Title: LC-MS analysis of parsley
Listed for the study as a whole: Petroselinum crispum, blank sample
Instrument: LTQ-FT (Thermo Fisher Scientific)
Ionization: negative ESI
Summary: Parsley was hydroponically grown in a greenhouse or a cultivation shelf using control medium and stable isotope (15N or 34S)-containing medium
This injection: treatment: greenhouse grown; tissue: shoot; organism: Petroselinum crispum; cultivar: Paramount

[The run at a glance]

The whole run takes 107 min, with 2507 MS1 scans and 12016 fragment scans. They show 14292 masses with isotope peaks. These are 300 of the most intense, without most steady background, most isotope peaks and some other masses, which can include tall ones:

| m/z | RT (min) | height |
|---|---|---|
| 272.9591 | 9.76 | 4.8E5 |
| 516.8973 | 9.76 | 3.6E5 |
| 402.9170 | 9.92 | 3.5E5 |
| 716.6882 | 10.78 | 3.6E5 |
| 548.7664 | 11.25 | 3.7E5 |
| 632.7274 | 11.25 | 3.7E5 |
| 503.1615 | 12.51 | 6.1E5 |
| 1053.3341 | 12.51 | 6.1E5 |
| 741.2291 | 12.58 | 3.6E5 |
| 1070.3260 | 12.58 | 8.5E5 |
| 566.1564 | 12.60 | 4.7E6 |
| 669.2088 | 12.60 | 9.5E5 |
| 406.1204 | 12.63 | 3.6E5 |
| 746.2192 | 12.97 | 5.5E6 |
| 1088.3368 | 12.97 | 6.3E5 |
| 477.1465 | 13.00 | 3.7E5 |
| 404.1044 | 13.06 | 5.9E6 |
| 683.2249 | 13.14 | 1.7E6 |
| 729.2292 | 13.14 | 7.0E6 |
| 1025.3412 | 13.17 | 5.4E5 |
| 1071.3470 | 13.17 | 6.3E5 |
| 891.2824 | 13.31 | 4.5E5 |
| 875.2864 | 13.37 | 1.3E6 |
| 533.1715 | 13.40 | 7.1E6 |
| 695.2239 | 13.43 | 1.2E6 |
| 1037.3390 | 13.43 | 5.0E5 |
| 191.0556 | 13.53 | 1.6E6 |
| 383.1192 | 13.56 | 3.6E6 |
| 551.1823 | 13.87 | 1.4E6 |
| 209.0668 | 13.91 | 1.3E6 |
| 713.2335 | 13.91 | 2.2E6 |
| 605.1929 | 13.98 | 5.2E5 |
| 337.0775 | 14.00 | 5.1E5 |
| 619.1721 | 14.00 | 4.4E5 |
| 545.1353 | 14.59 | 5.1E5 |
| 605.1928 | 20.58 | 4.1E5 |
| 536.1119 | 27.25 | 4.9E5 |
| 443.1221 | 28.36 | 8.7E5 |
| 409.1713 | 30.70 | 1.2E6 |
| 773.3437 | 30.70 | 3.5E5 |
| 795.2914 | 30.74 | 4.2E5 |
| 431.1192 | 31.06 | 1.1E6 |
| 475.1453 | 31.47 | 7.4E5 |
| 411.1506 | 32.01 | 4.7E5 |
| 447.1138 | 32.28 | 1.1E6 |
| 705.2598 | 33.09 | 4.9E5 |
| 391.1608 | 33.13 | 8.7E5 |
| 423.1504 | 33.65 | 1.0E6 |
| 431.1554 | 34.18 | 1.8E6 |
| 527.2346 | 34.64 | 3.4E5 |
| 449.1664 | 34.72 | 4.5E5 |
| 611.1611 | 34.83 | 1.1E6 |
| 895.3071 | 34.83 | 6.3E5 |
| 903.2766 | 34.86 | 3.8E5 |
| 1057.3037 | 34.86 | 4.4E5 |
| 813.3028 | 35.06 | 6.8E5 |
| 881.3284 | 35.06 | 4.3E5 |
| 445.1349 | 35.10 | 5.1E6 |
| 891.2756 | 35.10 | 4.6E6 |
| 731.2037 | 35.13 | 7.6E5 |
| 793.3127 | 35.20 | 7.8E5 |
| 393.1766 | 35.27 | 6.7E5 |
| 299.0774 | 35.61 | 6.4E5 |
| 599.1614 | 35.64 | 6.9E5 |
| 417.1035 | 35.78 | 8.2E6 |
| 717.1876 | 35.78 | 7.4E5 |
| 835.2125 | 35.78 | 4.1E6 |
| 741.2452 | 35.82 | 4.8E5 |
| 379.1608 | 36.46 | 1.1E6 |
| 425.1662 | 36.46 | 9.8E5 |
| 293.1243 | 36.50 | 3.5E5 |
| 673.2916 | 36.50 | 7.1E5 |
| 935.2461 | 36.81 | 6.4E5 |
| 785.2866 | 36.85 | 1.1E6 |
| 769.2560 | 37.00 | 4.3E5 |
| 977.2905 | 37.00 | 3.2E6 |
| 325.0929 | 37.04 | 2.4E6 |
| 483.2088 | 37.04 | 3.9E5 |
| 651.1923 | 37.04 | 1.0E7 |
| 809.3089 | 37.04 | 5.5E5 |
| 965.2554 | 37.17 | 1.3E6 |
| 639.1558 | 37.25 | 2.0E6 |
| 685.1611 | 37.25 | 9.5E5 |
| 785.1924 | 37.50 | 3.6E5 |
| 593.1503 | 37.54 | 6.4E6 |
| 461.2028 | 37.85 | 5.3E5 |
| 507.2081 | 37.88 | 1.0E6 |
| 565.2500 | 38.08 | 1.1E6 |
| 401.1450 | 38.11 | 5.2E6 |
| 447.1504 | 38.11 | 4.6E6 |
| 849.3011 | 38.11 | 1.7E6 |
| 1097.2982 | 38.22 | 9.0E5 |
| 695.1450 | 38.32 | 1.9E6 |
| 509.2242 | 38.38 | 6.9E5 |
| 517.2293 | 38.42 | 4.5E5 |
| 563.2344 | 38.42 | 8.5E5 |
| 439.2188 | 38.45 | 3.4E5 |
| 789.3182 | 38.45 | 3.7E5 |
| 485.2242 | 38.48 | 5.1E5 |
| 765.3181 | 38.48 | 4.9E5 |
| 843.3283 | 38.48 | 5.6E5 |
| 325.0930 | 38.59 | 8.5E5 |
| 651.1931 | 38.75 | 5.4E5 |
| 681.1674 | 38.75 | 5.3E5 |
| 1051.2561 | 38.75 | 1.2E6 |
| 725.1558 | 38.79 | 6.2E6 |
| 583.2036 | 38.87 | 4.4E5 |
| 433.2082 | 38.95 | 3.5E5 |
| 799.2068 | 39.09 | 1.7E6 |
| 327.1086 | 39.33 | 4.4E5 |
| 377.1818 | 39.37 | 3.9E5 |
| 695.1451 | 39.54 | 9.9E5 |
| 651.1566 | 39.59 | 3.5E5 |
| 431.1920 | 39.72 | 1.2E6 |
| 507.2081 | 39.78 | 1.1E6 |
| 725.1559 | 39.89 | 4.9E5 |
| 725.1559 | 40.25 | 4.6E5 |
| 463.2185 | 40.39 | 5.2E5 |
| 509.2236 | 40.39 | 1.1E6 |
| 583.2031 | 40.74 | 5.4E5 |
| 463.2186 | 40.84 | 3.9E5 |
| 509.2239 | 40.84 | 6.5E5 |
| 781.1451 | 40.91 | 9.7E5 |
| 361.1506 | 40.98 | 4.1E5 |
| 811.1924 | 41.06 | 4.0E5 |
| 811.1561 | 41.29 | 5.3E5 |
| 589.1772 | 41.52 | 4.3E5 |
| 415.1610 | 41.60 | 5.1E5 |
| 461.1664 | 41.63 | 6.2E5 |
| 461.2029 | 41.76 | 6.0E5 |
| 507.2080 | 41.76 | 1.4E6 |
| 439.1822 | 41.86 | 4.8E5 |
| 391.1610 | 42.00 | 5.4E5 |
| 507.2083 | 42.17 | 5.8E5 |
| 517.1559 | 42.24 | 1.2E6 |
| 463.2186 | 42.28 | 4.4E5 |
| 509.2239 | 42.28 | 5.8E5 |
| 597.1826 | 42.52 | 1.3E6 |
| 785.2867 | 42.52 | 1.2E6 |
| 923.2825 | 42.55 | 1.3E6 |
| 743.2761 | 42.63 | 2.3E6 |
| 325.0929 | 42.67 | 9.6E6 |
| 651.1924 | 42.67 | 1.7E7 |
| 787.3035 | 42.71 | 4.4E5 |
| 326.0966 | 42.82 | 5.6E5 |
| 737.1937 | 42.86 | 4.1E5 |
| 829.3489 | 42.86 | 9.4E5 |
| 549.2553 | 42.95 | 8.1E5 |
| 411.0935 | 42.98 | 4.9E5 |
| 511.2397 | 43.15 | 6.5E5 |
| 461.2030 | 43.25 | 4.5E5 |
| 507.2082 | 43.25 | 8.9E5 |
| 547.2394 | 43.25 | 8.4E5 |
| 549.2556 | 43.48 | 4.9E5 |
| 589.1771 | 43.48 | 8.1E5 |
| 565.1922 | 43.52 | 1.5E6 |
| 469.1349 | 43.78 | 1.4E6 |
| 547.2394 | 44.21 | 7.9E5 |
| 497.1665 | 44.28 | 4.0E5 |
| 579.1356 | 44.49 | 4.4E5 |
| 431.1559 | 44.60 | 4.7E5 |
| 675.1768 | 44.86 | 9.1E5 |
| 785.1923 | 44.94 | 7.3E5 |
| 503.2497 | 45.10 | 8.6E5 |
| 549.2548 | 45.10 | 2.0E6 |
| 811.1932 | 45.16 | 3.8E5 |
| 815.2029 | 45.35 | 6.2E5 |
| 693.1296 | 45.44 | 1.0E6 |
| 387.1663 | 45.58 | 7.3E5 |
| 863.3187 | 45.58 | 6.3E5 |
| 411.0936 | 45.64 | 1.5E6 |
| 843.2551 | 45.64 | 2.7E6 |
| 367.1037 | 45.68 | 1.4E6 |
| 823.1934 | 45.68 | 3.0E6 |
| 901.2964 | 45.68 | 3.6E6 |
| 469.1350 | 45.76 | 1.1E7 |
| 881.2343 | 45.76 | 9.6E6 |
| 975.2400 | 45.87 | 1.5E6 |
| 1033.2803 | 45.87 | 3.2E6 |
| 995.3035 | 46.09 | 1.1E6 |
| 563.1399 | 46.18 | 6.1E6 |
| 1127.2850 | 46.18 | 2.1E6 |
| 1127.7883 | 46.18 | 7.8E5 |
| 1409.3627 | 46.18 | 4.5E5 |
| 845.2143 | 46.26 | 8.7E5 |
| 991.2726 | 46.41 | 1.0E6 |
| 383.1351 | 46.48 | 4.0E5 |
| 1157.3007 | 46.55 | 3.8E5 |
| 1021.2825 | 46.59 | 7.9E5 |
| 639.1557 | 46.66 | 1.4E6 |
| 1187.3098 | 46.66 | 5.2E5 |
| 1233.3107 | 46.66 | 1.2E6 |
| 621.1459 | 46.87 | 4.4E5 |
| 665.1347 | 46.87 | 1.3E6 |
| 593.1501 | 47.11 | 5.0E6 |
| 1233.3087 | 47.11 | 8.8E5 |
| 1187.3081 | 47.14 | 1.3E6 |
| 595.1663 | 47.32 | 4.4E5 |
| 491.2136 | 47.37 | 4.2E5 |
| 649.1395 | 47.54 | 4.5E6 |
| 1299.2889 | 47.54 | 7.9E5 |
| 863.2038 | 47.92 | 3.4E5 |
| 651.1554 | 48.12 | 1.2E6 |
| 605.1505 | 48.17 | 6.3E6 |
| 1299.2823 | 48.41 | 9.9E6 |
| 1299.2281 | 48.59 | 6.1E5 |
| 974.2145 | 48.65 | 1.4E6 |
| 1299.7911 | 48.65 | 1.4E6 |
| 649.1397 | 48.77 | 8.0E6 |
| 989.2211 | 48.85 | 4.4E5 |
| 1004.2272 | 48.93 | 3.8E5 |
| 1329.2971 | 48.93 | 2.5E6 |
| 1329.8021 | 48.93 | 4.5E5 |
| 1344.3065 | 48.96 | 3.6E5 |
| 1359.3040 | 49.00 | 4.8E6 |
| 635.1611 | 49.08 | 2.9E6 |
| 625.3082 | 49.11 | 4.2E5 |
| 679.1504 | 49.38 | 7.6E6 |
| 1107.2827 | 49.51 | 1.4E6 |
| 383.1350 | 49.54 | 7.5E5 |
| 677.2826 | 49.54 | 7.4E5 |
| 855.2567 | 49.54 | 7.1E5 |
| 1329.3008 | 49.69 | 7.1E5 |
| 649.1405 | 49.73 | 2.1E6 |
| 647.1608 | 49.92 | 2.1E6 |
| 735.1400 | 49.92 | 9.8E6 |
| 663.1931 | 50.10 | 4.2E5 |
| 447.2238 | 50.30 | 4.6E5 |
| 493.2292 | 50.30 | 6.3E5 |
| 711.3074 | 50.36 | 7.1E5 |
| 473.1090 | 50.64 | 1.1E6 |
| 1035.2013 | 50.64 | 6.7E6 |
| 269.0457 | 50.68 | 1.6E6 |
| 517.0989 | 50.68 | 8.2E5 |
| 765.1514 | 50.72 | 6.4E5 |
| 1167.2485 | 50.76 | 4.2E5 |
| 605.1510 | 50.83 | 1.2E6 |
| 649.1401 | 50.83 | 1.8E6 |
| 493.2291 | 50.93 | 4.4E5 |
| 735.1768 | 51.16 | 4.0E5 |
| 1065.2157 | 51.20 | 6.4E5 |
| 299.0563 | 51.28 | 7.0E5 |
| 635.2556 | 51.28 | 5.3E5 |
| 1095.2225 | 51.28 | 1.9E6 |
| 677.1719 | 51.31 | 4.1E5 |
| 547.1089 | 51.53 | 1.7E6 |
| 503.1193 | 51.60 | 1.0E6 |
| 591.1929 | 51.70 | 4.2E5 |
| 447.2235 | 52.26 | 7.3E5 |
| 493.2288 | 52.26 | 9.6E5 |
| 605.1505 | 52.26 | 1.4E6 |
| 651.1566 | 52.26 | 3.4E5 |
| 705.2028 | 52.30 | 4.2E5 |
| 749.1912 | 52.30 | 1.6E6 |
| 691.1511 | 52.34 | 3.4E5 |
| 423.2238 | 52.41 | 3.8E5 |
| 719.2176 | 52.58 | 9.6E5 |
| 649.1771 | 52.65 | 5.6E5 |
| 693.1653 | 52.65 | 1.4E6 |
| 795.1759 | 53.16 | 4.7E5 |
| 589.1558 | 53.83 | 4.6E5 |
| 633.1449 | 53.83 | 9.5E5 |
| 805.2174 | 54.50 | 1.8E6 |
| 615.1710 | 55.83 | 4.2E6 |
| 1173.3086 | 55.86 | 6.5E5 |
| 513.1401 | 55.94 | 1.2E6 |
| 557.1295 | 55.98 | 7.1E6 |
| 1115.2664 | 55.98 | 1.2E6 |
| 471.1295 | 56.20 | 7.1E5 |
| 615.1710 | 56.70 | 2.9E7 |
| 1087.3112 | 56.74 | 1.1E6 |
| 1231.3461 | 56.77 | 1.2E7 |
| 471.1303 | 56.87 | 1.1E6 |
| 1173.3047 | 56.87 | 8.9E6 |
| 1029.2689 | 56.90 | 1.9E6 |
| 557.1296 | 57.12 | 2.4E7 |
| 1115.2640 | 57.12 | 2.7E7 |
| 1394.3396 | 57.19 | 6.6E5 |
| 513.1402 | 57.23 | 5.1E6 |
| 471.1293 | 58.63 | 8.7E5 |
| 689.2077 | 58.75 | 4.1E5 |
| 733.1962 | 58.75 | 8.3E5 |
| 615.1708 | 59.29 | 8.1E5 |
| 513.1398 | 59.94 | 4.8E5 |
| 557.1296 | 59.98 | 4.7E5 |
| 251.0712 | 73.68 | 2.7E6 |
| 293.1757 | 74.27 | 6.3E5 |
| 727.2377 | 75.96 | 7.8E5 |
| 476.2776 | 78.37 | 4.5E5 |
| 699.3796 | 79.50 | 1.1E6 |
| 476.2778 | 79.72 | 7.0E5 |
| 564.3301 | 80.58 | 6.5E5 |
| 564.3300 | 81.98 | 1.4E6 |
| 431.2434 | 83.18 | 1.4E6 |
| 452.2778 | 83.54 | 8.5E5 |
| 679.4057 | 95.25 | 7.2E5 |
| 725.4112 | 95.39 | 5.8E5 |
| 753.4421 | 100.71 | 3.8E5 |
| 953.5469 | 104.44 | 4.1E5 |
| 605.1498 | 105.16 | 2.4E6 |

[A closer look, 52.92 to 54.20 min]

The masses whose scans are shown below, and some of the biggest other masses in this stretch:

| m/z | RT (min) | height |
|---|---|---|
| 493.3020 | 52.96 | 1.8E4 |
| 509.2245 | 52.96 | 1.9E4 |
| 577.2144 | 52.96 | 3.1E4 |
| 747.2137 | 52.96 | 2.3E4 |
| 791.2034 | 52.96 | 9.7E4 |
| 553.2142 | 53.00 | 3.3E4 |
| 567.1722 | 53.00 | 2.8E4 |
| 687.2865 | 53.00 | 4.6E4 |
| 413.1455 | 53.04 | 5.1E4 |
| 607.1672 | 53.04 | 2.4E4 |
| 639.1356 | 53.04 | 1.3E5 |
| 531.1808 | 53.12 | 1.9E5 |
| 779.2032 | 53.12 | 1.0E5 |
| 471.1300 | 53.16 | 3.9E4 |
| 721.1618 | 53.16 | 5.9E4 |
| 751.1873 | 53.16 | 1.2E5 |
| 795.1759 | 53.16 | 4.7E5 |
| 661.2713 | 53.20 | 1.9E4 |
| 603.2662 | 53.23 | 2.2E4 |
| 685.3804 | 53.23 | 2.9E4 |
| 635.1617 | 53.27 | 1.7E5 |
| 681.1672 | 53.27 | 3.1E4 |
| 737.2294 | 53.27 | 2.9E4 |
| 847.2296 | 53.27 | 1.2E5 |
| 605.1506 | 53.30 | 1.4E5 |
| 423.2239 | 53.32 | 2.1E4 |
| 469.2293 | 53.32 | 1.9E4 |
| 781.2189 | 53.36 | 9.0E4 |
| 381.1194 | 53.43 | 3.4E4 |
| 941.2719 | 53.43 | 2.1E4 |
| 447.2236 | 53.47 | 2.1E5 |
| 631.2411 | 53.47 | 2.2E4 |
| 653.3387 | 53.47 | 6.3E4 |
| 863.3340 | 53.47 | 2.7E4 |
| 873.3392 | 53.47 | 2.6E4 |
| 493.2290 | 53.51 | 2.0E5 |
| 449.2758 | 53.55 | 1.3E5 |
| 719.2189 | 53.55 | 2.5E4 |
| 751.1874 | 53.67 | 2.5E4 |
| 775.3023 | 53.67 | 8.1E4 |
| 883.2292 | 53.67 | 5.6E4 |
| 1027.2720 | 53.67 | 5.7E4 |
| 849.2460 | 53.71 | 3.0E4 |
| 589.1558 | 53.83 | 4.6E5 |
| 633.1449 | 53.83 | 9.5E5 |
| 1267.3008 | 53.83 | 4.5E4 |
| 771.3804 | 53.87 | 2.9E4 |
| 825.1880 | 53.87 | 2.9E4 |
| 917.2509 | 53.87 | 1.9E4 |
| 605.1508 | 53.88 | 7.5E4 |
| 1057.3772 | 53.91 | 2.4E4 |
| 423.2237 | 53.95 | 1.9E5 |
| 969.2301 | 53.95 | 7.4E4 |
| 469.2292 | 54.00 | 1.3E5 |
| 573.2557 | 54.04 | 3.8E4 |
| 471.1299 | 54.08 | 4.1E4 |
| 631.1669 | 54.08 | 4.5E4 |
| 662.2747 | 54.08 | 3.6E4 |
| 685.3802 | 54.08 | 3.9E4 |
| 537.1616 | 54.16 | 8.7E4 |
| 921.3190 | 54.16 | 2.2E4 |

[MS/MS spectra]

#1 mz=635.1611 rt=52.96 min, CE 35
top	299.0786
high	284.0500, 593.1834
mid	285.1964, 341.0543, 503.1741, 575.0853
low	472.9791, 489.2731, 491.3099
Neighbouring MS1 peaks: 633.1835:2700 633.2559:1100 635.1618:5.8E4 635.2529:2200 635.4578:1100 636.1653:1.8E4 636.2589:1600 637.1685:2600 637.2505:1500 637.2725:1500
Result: Tentative composition C29H31O16-. A better scan would help confirm this.

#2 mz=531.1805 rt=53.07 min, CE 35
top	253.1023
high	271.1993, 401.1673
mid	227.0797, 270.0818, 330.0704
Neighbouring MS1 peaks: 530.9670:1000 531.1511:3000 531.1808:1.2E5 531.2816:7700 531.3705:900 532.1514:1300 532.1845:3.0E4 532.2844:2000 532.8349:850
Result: No formula scored well. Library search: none.

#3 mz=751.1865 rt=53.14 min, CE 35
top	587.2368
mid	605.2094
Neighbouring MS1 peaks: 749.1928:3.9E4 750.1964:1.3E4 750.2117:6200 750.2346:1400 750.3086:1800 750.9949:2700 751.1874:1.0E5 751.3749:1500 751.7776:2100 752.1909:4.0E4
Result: Composition C37H35O17-; not identified further. A better scan would help confirm this. Much of the strong signal is not assigned to this ion.

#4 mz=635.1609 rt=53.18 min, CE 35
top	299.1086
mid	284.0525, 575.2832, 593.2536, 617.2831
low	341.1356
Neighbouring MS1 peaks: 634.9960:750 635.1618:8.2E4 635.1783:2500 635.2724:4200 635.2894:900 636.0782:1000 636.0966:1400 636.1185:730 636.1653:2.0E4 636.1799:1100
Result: Tentative composition C29H31O16-. A better scan would help confirm this.
Peak assignments: 299.1086 C21H15O2-

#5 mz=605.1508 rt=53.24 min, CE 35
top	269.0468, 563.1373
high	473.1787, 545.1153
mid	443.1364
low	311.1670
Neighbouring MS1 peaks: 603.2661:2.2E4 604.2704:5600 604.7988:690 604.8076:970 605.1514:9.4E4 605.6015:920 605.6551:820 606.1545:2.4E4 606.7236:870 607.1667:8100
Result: Tentative composition C28H29O15-.

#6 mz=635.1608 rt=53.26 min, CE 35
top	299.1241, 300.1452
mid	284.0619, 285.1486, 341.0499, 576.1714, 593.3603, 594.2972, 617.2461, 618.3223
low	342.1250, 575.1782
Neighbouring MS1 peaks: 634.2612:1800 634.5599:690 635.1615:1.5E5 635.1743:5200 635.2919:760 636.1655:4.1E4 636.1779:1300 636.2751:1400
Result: Tentative composition C29H31O16-. A better scan would help confirm this. Much of the strong signal is not assigned to this ion.

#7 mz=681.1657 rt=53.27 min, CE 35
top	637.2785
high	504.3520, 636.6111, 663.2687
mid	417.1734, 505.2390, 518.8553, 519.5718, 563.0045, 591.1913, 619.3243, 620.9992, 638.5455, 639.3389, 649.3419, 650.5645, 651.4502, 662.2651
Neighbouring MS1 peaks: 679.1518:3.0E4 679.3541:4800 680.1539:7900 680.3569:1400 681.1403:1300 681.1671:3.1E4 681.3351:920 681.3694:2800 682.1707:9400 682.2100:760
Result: Tentative composition C30H33O18-. Another ion of the same compound would help confirm this. Much of the strong signal is not assigned to this ion.

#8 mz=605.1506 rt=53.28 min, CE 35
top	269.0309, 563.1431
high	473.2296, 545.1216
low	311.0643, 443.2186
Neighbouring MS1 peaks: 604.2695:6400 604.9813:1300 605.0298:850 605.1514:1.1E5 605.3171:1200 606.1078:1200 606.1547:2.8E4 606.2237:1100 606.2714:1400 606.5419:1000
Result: Tentative composition C28H29O15-. A better scan would help confirm this.
Peak assignments: 563.1431 C26H27O14- loss of C2H2O; 269.0309 C11H9O8-

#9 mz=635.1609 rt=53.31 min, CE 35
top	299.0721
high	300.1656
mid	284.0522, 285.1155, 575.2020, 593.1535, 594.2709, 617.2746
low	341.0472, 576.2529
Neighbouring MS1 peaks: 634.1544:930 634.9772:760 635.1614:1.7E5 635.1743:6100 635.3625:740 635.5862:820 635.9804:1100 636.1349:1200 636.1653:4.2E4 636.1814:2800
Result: Tentative composition C29H31O16-. A better scan would help confirm this.
Peak assignments: 593.1535 C27H29O15- loss of C2H2O; 299.0721 C20H11O3-

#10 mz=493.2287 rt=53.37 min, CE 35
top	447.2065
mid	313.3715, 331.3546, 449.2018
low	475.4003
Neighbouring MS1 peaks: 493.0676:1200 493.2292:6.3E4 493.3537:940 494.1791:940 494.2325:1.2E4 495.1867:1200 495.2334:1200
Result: Tentative composition C22H37O12-. Another ion of the same compound would help confirm this. Much of the strong signal is not assigned to this ion.

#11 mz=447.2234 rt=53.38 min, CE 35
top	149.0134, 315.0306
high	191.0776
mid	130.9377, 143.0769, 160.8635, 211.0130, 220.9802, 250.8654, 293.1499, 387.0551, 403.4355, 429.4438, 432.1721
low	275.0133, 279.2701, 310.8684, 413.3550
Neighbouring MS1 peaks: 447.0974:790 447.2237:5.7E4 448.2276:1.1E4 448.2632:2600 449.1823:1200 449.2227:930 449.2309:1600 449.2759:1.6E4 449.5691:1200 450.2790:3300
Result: Tentative composition C21H35O10-. A better scan would help confirm this. Much of the strong signal is not assigned to this ion.

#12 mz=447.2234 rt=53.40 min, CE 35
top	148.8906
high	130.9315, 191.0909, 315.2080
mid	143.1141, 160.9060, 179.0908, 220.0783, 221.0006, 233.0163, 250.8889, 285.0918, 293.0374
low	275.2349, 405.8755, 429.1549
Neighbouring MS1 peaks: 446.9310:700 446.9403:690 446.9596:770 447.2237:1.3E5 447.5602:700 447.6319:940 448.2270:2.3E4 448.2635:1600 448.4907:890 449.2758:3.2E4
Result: Tentative composition C21H35O10-. A better scan would help confirm this. Much of the strong signal is not assigned to this ion.

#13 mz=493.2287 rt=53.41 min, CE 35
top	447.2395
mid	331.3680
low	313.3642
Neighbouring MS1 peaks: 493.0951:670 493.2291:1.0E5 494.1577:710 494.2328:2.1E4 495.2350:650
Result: Tentative composition C22H37O12-. Another ion of the same compound would help confirm this. Much of the strong signal is not assigned to this ion.

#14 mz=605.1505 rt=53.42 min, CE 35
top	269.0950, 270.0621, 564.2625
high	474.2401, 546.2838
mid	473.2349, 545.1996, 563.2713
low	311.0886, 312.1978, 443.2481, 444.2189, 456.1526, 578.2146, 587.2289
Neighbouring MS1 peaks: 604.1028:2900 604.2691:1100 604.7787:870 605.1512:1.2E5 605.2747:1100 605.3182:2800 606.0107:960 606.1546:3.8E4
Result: Tentative composition C28H29O15-. A better scan would help confirm this. Much of the strong signal is not assigned to this ion.

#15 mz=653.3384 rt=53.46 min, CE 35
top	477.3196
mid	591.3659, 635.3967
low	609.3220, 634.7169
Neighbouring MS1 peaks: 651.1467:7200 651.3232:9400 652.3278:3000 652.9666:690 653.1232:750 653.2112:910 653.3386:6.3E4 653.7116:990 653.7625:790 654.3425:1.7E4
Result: Formula candidates: C41H47F2N2OS-, score 0.27. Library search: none.

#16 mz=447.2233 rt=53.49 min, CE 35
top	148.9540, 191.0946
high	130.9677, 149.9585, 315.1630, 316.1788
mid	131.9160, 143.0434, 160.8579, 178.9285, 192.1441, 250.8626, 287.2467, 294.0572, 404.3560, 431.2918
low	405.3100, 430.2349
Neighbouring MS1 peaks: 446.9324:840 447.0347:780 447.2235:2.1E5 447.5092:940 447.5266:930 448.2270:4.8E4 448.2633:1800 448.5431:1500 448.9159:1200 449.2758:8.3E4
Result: Tentative composition C21H35O10-. A better scan would help confirm this. Much of the strong signal is not assigned to this ion.

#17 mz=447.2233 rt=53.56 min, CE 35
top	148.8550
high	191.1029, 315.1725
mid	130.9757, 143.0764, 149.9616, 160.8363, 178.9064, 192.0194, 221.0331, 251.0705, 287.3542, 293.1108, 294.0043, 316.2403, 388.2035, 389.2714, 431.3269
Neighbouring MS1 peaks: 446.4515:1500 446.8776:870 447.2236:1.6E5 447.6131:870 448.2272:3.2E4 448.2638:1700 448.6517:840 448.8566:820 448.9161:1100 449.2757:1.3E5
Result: Tentative composition C21H35O10-. Much of the strong signal is not assigned to this ion.

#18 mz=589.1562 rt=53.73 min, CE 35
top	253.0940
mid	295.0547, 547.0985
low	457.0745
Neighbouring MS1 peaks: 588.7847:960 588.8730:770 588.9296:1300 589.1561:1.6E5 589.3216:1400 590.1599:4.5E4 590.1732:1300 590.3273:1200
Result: Formula candidates: C20H35N2O14P2-, score 0.24. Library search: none.

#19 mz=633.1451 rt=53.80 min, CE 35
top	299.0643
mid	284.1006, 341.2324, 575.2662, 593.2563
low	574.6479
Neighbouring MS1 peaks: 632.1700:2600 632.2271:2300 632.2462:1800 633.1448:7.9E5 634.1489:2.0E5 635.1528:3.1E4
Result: Formula candidates: C21H35N2O16P2-, score 0.14. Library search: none.

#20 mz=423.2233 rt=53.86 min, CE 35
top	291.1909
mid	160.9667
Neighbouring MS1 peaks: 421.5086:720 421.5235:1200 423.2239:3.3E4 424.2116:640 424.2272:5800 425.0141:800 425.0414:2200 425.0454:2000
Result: Tentative composition C19H35O10-. Another ion of the same compound would help confirm this. Much of the strong signal is not assigned to this ion.

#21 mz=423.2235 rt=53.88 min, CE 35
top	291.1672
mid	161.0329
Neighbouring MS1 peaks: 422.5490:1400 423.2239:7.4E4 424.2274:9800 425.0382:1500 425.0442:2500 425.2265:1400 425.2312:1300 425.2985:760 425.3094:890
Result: Tentative composition C19H35O10-. Another ion of the same compound would help confirm this.

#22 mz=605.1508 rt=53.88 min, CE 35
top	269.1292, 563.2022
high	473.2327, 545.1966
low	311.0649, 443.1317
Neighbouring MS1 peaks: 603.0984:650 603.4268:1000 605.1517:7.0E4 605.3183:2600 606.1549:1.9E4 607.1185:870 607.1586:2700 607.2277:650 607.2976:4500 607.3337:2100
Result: Tentative composition C28H29O15-. A better scan would help confirm this. Much of the strong signal is not assigned to this ion.

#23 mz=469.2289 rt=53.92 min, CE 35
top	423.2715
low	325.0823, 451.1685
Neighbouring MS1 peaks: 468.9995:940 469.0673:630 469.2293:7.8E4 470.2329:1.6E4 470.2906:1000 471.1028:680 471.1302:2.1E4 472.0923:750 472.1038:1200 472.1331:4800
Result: Tentative composition C20H37O12-. A better scan would help confirm this. Much of the strong signal is not assigned to this ion.

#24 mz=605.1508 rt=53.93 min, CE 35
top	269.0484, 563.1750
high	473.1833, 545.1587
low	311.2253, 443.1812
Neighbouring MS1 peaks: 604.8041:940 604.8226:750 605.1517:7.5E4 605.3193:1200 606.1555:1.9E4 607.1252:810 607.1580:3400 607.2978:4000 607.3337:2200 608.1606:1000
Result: Tentative composition C28H29O15-. A better scan would help confirm this. Much of the strong signal is not assigned to this ion.

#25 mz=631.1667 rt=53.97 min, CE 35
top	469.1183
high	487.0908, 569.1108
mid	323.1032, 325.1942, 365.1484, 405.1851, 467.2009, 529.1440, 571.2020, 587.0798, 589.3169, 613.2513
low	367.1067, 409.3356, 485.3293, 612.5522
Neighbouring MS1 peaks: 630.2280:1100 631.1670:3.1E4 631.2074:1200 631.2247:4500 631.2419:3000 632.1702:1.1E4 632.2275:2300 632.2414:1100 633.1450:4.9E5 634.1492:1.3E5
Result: Tentative composition C30H31O15-.

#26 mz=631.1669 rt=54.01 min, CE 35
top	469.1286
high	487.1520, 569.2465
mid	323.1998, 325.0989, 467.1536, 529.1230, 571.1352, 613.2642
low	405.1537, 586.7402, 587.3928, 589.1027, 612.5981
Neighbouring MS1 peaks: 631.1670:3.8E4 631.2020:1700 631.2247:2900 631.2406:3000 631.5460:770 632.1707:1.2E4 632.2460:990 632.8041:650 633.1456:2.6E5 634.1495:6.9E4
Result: Tentative composition C30H31O15-.
Peak assignments: 469.1286 C28H21O7-; 405.1537 C21H25O8-

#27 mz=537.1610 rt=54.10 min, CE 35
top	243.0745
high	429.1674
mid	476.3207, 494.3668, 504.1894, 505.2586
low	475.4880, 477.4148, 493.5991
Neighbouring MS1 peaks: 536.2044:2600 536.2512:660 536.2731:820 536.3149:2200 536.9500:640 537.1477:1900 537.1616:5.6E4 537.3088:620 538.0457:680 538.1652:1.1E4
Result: Tentative composition C25H29O13-. A better scan would help confirm this. Much of the strong signal is not assigned to this ion.

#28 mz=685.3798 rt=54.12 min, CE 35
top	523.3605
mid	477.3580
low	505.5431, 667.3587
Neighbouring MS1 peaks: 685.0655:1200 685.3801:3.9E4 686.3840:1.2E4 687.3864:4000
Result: Formula candidates: C29H58N4O12P-, score 0.23. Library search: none.

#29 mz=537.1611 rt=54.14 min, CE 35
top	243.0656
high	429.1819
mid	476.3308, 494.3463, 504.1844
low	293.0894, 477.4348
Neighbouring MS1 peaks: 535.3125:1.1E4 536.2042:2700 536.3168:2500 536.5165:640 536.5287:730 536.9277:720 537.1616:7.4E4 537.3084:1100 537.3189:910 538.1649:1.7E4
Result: Tentative composition C25H29O13-.
Peak assignments: 243.0656 C14H11O4-

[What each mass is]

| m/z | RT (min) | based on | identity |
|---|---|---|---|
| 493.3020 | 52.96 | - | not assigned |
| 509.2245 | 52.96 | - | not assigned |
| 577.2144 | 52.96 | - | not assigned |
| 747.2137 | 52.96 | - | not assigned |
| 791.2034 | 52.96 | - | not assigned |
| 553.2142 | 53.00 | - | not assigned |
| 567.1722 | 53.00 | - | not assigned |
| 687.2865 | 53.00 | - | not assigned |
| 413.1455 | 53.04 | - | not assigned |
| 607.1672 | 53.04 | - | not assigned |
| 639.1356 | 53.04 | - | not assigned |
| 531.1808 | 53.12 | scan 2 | not assigned |
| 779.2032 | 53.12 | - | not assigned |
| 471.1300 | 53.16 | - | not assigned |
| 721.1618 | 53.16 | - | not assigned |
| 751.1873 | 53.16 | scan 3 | probably C37H35O17- (the spectrum may be mixed) |
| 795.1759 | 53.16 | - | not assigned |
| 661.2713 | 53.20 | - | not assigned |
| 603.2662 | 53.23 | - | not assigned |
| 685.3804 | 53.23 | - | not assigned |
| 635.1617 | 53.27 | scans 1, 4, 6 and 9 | tentatively C29H31O16- |
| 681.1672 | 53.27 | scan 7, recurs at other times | tentatively C30H33O18- (the spectrum may be mixed) (perhaps background, or a peak's tail) |
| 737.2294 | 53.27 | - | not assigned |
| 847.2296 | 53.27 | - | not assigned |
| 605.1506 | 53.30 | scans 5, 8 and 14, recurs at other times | tentatively C28H29O15- (perhaps background, or a peak's tail) |
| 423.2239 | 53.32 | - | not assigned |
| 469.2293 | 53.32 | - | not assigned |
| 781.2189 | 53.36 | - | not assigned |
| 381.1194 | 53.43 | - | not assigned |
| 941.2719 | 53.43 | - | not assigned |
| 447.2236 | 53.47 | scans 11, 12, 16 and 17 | tentatively C21H35O10- (the spectrum may be mixed) |
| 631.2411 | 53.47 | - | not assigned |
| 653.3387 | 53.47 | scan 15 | not assigned |
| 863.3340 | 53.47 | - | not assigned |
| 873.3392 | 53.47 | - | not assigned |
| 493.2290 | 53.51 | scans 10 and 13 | tentatively C22H37O12- (the spectrum may be mixed) |
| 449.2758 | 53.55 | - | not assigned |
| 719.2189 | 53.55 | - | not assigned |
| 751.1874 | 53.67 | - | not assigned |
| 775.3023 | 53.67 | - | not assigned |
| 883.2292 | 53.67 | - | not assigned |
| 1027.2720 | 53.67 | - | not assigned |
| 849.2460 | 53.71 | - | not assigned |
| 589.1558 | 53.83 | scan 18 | not assigned |
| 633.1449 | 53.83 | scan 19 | not assigned |
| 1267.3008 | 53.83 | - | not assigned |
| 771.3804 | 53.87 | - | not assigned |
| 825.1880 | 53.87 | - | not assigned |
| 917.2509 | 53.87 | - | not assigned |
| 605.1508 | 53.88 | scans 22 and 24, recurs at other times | tentatively C28H29O15- (the spectrum may be mixed) (perhaps background, or a peak's tail) |
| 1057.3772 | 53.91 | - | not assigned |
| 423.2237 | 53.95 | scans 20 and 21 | tentatively C19H35O10- (the spectrum may be mixed) |
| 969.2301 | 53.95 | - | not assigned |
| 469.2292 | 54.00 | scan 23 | tentatively C20H37O12- (the spectrum may be mixed) |
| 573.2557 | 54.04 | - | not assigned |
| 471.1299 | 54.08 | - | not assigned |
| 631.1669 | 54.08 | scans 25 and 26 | tentatively C30H31O15- |
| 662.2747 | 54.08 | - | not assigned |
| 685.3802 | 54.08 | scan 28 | not assigned |
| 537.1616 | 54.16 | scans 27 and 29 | tentatively C25H29O13- (the spectrum may be mixed) |
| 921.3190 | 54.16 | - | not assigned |